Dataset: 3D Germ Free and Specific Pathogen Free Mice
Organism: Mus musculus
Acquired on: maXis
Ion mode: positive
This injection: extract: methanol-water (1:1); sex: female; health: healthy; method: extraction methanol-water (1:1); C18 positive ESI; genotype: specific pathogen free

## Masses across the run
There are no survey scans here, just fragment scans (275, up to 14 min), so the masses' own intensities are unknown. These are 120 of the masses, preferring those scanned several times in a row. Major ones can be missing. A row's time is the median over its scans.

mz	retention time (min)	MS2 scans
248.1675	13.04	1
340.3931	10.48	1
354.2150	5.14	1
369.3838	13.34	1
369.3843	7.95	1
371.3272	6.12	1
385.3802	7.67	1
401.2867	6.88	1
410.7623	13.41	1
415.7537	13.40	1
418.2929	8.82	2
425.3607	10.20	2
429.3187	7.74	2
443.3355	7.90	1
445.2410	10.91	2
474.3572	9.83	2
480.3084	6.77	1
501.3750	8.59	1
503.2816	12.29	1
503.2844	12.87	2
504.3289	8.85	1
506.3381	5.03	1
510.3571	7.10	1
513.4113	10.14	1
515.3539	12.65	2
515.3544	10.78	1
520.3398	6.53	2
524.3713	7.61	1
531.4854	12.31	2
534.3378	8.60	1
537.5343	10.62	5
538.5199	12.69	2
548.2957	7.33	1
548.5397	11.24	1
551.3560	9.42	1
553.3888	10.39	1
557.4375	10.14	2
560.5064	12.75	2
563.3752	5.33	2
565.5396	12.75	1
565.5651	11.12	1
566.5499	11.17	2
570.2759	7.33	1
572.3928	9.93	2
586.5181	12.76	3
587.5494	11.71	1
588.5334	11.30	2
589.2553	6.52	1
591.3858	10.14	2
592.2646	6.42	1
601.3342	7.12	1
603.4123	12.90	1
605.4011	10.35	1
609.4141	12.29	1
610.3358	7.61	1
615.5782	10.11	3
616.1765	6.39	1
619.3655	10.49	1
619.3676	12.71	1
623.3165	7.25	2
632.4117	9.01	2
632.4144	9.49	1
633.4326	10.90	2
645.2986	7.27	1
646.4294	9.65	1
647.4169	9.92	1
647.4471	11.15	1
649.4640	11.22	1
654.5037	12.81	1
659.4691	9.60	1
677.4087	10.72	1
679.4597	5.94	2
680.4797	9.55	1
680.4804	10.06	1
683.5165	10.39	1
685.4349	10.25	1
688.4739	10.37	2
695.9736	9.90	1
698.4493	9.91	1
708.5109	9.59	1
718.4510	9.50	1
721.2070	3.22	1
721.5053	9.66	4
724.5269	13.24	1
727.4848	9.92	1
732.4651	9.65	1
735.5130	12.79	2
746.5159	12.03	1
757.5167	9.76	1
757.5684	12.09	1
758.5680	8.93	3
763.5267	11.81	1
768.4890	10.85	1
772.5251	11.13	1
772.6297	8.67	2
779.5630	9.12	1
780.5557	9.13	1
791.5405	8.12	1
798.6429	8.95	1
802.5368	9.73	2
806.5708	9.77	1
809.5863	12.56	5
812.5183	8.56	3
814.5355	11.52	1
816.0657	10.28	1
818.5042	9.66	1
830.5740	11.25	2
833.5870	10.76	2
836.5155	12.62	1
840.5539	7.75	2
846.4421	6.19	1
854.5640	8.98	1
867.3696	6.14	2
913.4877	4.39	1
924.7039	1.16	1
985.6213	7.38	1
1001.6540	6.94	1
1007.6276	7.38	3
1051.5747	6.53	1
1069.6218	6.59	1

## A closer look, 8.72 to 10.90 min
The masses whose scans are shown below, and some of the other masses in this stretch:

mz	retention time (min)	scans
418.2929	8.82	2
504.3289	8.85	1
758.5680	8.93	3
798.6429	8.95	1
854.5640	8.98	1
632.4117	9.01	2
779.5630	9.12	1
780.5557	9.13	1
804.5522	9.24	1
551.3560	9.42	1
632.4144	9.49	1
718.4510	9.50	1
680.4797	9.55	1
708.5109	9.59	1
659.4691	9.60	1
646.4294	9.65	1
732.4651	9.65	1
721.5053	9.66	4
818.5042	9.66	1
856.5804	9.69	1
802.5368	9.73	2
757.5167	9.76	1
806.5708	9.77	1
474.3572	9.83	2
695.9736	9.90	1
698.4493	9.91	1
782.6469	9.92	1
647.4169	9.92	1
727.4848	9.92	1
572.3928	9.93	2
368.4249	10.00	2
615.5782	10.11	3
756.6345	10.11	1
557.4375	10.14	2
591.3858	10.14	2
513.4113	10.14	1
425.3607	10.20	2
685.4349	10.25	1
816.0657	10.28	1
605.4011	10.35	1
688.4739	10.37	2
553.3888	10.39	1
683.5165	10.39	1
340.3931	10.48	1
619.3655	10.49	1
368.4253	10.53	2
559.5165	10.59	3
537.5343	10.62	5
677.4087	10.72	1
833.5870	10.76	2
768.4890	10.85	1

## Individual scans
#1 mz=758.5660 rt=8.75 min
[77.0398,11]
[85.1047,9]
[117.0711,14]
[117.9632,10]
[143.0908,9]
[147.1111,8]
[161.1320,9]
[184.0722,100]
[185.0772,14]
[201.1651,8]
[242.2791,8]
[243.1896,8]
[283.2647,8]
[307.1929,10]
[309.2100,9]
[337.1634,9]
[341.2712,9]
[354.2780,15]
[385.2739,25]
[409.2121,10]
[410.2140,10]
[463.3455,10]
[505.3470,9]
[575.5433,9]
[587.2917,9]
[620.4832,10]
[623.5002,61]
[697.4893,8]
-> Level 3: PC 34:2 | C42H80NO8P | [M+H]+.
Peaks:
409.2121 C22H34O5P+
385.2739 C25H37O3+
307.1929 C21H25NO+•
283.2647 C18H35O2+
184.0722 C5H15NO4P+
161.1320 C12H17+

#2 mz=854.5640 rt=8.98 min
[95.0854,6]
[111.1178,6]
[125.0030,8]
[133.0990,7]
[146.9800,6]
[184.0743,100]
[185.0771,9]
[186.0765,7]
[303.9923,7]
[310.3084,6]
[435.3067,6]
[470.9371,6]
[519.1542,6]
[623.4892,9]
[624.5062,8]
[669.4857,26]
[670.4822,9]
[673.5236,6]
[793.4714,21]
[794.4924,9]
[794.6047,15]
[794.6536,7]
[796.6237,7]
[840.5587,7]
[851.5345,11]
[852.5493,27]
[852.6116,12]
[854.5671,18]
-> A weak lead: PC 42:10, C50H80NO8P, [M+H]+. Estimated probability 0.57.
Peaks:
854.5671 C50H81NO8P+ (precursor)
840.5587 C49H79NO8P+ (loss of CH2)
435.3067 C33H39+
184.0743 C5H15NO4P+
111.1178 C8H15+
95.0854 C7H11+

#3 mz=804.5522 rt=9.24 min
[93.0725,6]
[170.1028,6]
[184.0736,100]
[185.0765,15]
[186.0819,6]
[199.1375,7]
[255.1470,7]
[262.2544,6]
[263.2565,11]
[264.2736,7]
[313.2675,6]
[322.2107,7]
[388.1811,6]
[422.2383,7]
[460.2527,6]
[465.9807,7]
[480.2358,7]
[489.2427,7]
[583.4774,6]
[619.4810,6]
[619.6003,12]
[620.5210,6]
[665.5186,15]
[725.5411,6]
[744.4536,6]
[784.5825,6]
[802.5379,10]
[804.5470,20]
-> PC 38:7, C46H78NO8P, [M+H]+; phosphatidylcholine by its class-specific fragments. Sum composition; the individual chains are not resolved.
Peaks:
804.5470 C46H79NO8P+ (precursor)
489.2427 C27H38O6P+
262.2544 C18H32N+
184.0736 C5H15NO4P+

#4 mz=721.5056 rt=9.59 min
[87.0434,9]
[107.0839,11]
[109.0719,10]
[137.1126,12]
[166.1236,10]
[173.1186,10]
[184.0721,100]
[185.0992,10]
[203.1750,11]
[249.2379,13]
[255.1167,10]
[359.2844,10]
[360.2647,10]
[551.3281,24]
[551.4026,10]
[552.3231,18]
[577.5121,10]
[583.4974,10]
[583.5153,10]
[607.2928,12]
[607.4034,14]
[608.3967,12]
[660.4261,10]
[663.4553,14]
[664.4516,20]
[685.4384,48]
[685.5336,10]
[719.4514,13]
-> Tentative composition C44H70N2O4P+. This ion alone may not settle the call.

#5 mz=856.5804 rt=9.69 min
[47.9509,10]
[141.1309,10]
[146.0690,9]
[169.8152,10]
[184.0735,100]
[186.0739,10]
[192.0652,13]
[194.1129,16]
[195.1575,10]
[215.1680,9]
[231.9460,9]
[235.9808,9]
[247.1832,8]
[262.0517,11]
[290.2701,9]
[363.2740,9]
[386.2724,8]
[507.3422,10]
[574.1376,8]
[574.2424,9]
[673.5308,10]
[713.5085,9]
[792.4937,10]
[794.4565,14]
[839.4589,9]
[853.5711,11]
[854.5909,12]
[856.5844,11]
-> Level 3: PC 42:9 | C50H82NO8P | [M+H]+.
Peaks:
856.5844 C50H83NO8P+ (precursor)
507.3422 C26H52O7P+
290.2701 C16H36NO3+
192.0652 C10H10NO3+
184.0735 C5H15NO4P+

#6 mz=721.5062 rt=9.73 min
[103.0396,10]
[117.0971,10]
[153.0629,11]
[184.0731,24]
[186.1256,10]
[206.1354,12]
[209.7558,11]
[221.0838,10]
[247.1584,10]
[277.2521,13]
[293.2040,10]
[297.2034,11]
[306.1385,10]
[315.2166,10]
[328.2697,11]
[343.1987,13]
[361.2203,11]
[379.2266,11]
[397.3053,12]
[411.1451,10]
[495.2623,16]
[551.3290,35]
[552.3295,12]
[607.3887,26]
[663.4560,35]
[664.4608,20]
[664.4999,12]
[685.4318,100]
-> Tentative composition C44H70N2O4P+. This ion alone may not settle the call.

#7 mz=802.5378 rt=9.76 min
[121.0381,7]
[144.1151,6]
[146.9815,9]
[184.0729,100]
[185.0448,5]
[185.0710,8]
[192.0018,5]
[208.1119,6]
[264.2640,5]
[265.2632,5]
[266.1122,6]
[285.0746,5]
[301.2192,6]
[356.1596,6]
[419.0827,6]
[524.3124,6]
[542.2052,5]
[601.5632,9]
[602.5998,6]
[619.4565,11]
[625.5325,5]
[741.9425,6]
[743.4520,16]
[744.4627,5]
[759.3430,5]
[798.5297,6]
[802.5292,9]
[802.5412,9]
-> Tentative composition C46H77NO8P+. Estimated probability 0.74.
Peaks:
802.5412 C46H77NO8P+ (precursor)
802.5292 C46H77NO8P+ (precursor)
744.4627 C42H67NO8P+ (loss of C4H10)
524.3124 C28H47NO6P+
208.1119 C15H14N+
185.0448 C8H9O5+
184.0729 C5H15NO4P+

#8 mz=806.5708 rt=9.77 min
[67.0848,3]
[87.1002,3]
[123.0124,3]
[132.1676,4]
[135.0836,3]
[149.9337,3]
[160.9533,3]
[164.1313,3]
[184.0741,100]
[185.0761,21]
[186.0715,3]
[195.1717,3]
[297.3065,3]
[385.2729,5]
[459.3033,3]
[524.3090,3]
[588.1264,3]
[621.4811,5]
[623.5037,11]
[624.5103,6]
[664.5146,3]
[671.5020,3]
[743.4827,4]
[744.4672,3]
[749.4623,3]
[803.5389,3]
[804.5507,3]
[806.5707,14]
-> PC 38:6, C46H80NO8P, [M+H]+; phosphatidylcholine by its class-specific fragments. Only the total of carbons and double bonds is known.
Peaks:
806.5707 C46H81NO8P+ (precursor)
184.0741 C5H15NO4P+

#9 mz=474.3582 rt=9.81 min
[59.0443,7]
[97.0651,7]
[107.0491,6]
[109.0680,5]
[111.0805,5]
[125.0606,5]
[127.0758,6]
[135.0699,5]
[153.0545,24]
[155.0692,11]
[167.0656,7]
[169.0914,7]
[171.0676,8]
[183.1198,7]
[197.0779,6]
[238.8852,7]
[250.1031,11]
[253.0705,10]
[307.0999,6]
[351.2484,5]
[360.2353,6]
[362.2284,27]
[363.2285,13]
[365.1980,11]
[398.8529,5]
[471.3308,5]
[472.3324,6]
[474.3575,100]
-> Tentative composition C29H48NO4+.

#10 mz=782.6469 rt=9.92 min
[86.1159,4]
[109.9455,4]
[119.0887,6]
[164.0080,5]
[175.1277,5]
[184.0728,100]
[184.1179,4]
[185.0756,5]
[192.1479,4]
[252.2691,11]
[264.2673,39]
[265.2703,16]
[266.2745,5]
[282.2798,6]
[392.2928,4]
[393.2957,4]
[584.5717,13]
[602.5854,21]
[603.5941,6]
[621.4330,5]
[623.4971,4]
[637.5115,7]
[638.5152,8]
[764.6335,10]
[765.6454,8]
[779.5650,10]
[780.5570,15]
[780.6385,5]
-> Lipid: HexCer 18:1;O2/22:1 (C46H87NO8, [M+H]+).
Peaks:
602.5854 C40H76NO2+
392.2928 C27H38NO+
282.2798 C18H36NO+
264.2673 C18H34N+
252.2691 C17H34N+

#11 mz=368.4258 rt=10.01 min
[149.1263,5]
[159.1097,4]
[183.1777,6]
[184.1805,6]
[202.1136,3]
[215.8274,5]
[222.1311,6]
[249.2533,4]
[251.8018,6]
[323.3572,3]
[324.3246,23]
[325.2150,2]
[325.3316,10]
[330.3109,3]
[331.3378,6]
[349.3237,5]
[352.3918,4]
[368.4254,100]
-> Tentative composition C25H54N+. This scan alone may not settle the call.

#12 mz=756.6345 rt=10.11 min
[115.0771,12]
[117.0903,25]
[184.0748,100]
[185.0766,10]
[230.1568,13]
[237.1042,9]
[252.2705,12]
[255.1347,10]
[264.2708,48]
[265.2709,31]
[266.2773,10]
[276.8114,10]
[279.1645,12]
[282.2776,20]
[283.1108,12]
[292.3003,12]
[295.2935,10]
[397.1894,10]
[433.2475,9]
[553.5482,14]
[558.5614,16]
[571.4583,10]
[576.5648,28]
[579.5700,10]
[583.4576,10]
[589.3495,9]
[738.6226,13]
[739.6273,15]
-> HexCer 18:1;O2/20:0, C44H85NO8, [M+H]+; hexosylceramide by its class-specific fragments. Double-bond positions are not determined.
Peaks:
738.6226 C44H84NO7+ (loss of H2O)
583.4576 C34H63O7+
579.5700 C38H75O3+
576.5648 C42H72+•
571.4583 C33H63O7+
558.5614 C38H72NO+
292.3003 C20H38N+
282.2776 C18H36NO+
117.0903 C6H13O2+

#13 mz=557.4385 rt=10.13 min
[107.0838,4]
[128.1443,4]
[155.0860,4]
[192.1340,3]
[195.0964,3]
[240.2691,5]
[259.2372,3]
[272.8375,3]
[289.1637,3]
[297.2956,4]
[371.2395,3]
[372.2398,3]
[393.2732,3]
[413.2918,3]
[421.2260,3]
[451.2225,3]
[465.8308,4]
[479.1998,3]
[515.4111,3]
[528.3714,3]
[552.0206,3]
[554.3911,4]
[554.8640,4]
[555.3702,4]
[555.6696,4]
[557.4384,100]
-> Tentative composition C30H62NaO7+. This ion alone may not settle the call.

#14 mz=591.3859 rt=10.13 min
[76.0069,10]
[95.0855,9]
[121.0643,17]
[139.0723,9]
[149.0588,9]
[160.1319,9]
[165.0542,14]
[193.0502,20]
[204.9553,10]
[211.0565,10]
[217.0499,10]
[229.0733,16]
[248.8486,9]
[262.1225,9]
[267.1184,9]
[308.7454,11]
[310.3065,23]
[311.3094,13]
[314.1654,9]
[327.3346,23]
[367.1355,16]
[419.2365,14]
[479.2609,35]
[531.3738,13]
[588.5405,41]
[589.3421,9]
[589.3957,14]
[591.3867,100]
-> Tentative composition C34H55O8+. This scan alone may not settle the call.

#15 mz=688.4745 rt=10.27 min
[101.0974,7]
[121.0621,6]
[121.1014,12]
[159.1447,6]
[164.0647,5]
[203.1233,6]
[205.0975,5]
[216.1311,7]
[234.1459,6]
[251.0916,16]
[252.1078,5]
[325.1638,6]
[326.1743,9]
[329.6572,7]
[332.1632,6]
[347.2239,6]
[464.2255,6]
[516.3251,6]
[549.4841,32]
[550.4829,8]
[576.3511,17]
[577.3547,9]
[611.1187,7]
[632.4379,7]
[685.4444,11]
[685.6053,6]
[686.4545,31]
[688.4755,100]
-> Low-mass fragments fit 121.1014 C9H13+. No formula scored well. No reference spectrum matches.

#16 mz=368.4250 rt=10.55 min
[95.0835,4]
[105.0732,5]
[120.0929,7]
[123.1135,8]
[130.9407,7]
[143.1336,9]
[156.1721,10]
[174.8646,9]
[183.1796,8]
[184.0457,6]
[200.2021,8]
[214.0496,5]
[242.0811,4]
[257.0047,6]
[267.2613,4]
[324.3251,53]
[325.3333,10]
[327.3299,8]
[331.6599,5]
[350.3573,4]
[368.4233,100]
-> Tentative composition C25H54N+. This scan alone may not settle the call.

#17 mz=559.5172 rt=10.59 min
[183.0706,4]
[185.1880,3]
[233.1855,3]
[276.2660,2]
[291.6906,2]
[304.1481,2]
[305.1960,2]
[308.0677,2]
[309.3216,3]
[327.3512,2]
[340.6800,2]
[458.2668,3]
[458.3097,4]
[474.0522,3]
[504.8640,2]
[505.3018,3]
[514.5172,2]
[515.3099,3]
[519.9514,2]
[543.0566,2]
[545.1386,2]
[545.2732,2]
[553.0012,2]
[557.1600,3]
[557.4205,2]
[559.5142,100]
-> Tentative composition C34H68N2NaO2+. This ion alone may not settle the call.

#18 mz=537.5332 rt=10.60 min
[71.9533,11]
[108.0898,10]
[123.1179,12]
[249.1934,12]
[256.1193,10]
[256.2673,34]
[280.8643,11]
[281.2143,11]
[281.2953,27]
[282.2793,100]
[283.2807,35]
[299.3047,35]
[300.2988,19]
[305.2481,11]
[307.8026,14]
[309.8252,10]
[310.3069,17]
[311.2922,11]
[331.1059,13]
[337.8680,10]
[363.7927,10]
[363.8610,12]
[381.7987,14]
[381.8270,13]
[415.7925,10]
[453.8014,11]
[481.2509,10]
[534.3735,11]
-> Tentative composition C34H69N2O2+. Much of the strong signal is not assigned to this ion.

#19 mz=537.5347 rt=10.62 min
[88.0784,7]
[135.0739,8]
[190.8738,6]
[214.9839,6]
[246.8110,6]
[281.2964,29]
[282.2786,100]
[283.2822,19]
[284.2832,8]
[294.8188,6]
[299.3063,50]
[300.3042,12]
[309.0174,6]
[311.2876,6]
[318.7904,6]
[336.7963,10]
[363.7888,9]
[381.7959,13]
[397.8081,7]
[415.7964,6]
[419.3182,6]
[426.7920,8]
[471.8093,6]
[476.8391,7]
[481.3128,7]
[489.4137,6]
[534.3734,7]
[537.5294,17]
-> Likely formula C34H68N2O2 ([M+H]+, ion C34H69N2O2+). Estimated probability 0.82. Likely class: Fatty Acyls.
Possible structures for C34H68N2O2 [M+H]+ (probability):
N-[2-(hexadecanoylamino)ethyl]hexadecanamide, CCCCCCCCCCCCCCCC(=O)NCCNC(=O)CCCCCCCCCCCCCCC: 38%
2-hexyl-N-[2-(2-hexyldecanoylamino)ethyl]decanamide, CCCCCCCCC(CCCCCC)C(=O)NCCNC(=O)C(CCCCCC)CCCCCCCC: 5%
other: 57%
Peaks:
537.5294 C34H69N2O2+ (precursor)
299.3063 C18H39N2O+
282.2786 C18H36NO+
281.2964 C18H37N2+

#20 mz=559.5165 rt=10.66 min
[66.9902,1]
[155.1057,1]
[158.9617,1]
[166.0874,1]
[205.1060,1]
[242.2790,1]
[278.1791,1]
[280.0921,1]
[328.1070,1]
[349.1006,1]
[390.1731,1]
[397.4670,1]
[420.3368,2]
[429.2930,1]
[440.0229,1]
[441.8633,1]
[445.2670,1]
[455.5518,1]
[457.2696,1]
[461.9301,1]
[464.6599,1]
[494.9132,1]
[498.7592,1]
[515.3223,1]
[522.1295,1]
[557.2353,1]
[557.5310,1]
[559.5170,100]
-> Tentative composition C34H68N2NaO2+. This ion alone may not settle the call.

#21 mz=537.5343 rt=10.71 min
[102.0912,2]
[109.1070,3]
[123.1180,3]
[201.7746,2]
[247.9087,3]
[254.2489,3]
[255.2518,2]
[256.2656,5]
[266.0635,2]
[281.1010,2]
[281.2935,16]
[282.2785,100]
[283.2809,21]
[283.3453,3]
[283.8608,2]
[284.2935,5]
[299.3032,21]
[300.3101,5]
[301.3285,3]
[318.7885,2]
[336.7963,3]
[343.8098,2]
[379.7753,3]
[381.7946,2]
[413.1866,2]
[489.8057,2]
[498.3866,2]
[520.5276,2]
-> Tentative composition C34H69N2O2+. This scan alone may not settle the call. Estimated probability 0.81.
Possible structures for C34H68N2O2 [M+H]+ (probability):
N-[2-(hexadecanoylamino)ethyl]hexadecanamide, CCCCCCCCCCCCCCCC(=O)NCCNC(=O)CCCCCCCCCCCCCCC: 22%
2-hexyl-N-[2-(2-hexyldecanoylamino)ethyl]decanamide, CCCCCCCCC(CCCCCC)C(=O)NCCNC(=O)C(CCCCCC)CCCCCCCC: 6%
other: 72%
Peaks:
284.2935 C18H38NO+
282.2785 C18H36NO+
281.2935 C18H37N2+

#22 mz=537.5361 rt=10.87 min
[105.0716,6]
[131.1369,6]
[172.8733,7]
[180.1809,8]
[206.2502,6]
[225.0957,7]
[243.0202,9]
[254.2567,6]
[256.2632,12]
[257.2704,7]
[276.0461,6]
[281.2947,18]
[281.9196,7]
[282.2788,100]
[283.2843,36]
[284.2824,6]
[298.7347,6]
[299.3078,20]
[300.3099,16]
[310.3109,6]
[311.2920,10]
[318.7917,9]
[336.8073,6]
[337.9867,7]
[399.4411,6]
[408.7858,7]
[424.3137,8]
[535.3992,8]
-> Tentative composition C34H69N2O2+. Estimated probability 0.57.
Possible structures for C34H68N2O2 [M+H]+ (probability):
N-[2-(hexadecanoylamino)ethyl]hexadecanamide, CCCCCCCCCCCCCCCC(=O)NCCNC(=O)CCCCCCCCCCCCCCC: 29%
other: 71%
Peaks:
310.3109 C20H40NO+
282.2788 C18H36NO+
281.2947 C18H37N2+
256.2632 C16H34NO+

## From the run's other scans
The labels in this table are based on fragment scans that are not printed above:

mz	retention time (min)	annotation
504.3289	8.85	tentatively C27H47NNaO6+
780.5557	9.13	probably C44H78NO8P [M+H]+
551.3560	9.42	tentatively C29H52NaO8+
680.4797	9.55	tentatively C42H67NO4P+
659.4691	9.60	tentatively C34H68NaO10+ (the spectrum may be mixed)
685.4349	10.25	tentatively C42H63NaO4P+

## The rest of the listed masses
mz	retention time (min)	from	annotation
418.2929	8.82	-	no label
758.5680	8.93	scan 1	PC 34:2, C42H80NO8P [M+H]+
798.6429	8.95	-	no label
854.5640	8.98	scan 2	tentatively PC 42:10, C50H80NO8P [M+H]+
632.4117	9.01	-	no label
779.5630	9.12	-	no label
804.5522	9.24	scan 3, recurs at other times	PC 38:7, C46H78NO8P [M+H]+ (perhaps background, or a peak's tail)
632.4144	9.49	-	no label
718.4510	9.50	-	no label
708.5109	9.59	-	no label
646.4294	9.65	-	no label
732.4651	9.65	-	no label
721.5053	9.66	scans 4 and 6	tentatively C44H70N2O4P+
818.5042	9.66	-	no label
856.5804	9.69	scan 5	PC 42:9, C50H82NO8P [M+H]+
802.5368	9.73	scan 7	tentatively C46H77NO8P+
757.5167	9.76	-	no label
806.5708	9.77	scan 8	PC 38:6, C46H80NO8P [M+H]+
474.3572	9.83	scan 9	tentatively C29H48NO4+
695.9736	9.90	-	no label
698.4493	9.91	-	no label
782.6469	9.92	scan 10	HexCer 18:1;O2/22:1, C46H87NO8 [M+H]+
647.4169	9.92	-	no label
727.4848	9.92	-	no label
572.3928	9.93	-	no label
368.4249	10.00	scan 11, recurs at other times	tentatively C25H54N+ (perhaps background, or a peak's tail)
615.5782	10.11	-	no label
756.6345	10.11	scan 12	HexCer 18:1;O2/20:0, C44H85NO8 [M+H]+
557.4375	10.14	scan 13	tentatively C30H62NaO7+
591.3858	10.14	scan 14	tentatively C34H55O8+
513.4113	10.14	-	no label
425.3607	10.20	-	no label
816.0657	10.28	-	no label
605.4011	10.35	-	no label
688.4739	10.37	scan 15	no label
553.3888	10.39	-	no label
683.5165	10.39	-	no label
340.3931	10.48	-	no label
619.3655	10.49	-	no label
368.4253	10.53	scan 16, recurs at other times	tentatively C25H54N+ (perhaps background, or a peak's tail)
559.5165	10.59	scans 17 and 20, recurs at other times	tentatively C34H68N2NaO2+ (perhaps background, or a peak's tail)
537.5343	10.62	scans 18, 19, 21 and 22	probably C34H68N2O2 [M+H]+
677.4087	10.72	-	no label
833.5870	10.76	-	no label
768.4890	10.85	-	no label